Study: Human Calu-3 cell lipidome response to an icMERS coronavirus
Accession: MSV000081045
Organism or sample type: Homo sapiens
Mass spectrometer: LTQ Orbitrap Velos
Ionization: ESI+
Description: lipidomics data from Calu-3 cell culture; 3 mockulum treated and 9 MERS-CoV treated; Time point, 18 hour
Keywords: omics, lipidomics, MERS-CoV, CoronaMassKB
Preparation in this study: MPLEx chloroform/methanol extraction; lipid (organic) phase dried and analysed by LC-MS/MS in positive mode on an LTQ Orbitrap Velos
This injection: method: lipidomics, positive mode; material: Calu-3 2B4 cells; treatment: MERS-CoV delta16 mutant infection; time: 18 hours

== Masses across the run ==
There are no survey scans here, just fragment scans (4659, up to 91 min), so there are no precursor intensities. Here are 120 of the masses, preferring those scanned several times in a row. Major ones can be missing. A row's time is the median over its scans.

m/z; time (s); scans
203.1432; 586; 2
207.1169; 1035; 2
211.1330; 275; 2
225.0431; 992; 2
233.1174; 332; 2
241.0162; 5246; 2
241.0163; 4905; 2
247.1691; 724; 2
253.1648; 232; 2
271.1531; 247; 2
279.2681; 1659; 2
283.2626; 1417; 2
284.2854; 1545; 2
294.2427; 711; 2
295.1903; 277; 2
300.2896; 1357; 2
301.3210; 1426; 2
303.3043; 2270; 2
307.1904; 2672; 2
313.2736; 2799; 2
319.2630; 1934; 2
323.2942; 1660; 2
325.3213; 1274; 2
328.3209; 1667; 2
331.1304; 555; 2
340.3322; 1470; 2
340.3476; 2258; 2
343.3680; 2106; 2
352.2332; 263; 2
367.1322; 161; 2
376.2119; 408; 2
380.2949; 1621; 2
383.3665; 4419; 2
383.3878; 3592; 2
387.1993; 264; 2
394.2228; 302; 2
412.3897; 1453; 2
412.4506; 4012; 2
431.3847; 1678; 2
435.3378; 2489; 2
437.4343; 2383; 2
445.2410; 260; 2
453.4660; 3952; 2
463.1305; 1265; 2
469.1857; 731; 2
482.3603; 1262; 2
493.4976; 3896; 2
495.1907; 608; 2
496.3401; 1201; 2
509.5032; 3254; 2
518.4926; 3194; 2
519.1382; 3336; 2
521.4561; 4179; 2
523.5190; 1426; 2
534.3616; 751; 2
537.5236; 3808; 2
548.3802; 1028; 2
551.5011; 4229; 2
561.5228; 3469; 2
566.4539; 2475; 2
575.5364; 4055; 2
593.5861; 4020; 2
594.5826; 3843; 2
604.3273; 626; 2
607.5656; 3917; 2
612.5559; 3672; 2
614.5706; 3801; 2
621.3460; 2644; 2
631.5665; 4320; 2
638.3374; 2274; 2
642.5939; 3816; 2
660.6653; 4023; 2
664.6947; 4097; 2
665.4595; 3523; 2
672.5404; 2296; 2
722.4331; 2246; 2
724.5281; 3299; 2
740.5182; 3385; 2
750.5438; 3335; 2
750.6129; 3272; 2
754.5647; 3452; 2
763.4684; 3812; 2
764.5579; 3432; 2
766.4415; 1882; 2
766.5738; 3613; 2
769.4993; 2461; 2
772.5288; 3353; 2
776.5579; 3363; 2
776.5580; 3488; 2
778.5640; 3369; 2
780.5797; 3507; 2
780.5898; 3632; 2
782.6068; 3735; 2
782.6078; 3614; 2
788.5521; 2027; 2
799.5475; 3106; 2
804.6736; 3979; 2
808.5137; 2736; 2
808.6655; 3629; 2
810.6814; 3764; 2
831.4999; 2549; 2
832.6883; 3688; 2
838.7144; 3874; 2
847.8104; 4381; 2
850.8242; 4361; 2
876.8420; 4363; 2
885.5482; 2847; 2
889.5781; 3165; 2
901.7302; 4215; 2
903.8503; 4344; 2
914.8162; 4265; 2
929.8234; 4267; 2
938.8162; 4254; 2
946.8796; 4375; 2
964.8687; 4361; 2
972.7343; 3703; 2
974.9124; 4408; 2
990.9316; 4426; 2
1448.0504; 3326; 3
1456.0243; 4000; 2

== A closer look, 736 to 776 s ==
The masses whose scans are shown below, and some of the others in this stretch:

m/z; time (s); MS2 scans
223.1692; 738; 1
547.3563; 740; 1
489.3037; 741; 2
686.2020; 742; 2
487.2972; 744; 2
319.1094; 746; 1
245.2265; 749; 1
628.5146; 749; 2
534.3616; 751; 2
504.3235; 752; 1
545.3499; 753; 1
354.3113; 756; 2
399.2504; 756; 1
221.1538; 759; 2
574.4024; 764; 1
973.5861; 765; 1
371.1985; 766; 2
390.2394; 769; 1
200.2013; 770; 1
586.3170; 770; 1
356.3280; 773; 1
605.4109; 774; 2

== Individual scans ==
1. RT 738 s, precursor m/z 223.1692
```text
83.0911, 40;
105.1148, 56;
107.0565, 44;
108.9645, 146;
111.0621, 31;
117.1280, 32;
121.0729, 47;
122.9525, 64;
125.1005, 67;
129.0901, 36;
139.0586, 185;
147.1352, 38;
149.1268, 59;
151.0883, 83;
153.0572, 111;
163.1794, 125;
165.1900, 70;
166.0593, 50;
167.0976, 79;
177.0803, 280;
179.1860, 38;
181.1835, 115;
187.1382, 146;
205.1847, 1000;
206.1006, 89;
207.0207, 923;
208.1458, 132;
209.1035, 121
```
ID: Likely siloxane background ion. A better scan would help confirm this. Confidence 0.93.

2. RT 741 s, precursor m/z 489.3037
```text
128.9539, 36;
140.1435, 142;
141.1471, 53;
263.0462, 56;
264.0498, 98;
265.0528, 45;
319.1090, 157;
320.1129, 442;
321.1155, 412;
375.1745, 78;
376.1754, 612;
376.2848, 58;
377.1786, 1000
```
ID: Best ion formula, uncertain: C29H44O4P+. The selected precursor is its M+2 isotope peak.

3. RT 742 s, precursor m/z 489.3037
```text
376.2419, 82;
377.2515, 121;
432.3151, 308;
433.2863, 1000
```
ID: Best ion formula, uncertain: C29H44O4P+. The selected precursor is its M+2 isotope peak. Confidence 0.61.

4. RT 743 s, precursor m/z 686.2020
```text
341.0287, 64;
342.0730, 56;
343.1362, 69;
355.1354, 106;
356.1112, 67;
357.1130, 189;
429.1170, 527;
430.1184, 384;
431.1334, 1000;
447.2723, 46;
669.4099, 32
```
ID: Likely siloxane background ion. A better scan would help confirm this. Confidence 0.93.

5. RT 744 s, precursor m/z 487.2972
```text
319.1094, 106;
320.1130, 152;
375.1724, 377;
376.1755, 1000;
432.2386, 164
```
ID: Best ion formula, uncertain: C29H44O4P+. Much of the strong signal is not assigned to this ion.

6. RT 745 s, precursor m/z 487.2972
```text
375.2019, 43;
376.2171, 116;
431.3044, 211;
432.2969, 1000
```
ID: Ion formula C29H44O4P+; adduct and structure open. A better scan would help confirm this. Much of the strong signal is not assigned to this ion.

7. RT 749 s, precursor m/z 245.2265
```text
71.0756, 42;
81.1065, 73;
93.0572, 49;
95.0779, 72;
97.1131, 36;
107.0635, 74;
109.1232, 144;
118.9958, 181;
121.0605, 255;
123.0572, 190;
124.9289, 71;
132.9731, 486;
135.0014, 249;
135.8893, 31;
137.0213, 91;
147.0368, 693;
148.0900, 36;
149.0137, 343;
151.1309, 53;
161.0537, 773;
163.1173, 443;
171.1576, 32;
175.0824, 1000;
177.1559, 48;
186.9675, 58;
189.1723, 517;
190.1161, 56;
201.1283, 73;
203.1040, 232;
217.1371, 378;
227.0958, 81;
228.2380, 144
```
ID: Ion formula C18H29+; adduct and structure open. A better scan would help confirm this. Much of the strong signal is not assigned to this ion.

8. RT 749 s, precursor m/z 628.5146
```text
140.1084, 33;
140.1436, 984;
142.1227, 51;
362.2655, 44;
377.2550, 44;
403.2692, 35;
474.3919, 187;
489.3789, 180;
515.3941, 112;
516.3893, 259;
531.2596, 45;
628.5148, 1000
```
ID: Ranked ion formulas (unconfirmed): C36H70NO7+, score 0.85. Under C36H70NO7+: fragments: 516.3893 C28H54NO7+, 515.3941 C29H55O7+, 489.3789 C27H53O7+, 377.2550 C19H37O7+, 142.1227 C8H16NO+, 140.1436 C9H18N+.

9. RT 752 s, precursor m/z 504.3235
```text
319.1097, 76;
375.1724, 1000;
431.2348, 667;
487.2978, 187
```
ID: Best ion formula, uncertain: C29H47NO4P+. Confidence 0.59.
Ranked candidates for C29H43O4P [M+NH4]+: CC(C)(C)c1cc2c(c(C(C)(C)C)c1)OP(=O)(O)Oc1c(cc(C(C)(C)C)cc1C(C)(C)C)C2 (47%); none of these (53%)
Fragment ions: 319.1097 C17H20O4P+ loss of C12H27N; 375.1724 C21H28O4P+ loss of C8H19N; 431.2348 C25H36O4P+ loss of C4H11N; 487.2978 C29H44O4P+ loss of NH3

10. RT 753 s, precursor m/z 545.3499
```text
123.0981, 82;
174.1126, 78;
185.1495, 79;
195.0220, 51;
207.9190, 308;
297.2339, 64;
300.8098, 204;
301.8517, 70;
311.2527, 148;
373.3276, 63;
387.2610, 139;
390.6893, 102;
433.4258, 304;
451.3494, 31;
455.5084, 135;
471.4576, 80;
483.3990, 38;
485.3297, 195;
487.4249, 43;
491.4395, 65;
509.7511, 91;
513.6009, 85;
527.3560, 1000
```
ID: Neutral losses: C2H4O2 to 485.3297. By mass alone: 174.1126 C8H16NO3+.

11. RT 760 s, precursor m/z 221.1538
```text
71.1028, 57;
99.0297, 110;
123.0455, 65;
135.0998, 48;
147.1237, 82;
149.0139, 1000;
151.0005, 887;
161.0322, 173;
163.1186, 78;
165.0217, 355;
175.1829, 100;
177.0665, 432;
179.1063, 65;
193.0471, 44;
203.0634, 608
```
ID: Ion formula C14H21O2+; adduct and structure open. A better scan would help confirm this. Much of the strong signal is not assigned to this ion.

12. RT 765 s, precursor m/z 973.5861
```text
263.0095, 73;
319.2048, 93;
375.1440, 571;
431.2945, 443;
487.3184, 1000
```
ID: Best ion formula, uncertain: C58H87O8P2+. This ion alone may not settle the call.

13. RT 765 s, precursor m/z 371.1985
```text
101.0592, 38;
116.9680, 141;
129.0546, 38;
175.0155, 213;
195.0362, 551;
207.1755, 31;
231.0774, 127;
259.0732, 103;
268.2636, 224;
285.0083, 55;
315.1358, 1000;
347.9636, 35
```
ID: Ranked ion formulas (unconfirmed): C19H32O5P+, score 0.24. Neutral losses: C4H8 to 315.1358.

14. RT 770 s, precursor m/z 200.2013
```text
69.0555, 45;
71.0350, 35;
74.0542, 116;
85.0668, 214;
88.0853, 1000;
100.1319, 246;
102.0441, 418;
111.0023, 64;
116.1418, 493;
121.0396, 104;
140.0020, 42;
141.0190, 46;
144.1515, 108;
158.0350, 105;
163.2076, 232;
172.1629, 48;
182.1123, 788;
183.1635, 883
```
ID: Best ion formula, uncertain: C12H26NO+. A better scan would help confirm this.

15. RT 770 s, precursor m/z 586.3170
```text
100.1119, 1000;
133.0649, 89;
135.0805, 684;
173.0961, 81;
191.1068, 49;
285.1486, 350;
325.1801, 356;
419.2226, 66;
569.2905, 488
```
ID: Ion formula C36H44NO6+; adduct and structure open. Confidence 0.92. Class: Benzene and substituted derivatives.
Fragment ions: 133.0649 C9H9O+; 135.0805 C9H11O+; 173.0961 C12H13O+; 191.1068 C12H15O2+; 285.1486 C18H21O3+; 325.1801 C21H25O3+; 419.2226 C27H31O4+ loss of C9H13NO2; 569.2905 C36H41O6+ loss of NH3

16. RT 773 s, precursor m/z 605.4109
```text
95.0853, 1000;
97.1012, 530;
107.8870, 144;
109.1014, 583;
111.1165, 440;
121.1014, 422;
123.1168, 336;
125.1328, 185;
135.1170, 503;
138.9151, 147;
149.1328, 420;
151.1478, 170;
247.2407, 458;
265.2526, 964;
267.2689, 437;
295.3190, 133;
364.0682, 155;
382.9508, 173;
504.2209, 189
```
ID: By mass alone: 151.1478 C11H19+, 149.1328 C11H17+, 135.1170 C10H15+, 125.1328 C9H17+, 123.1168 C9H15+, 121.1014 C9H13+, 111.1165 C8H15+, 109.1014 C8H13+, 97.1012 C7H13+, 95.0853 C7H11+.

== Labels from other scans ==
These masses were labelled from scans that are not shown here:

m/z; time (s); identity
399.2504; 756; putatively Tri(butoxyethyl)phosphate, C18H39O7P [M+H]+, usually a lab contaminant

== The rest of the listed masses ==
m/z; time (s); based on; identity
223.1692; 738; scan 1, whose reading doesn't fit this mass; unassigned
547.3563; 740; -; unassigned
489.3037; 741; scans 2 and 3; perhaps an isotope peak of C29H44O4P+
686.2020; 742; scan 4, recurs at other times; probably a siloxane background ion (perhaps background, or a peak's tail)
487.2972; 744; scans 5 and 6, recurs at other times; tentatively C29H44O4P+ (the spectrum may be mixed) (perhaps background, or a peak's tail)
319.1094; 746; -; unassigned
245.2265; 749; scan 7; probably C18H29+ (the spectrum may be mixed)
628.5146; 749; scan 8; unassigned
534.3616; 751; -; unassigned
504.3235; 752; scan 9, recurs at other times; tentatively C29H47NO4P+ (perhaps background, or a peak's tail)
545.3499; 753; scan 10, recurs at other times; unassigned (perhaps background, or a peak's tail)
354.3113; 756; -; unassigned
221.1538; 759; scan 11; probably C14H21O2+ (the spectrum may be mixed)
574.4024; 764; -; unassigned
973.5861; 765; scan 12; tentatively C58H87O8P2+
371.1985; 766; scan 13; unassigned
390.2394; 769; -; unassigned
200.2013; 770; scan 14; tentatively C12H26NO+
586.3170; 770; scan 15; C36H44NO6+
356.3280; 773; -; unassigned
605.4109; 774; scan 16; unassigned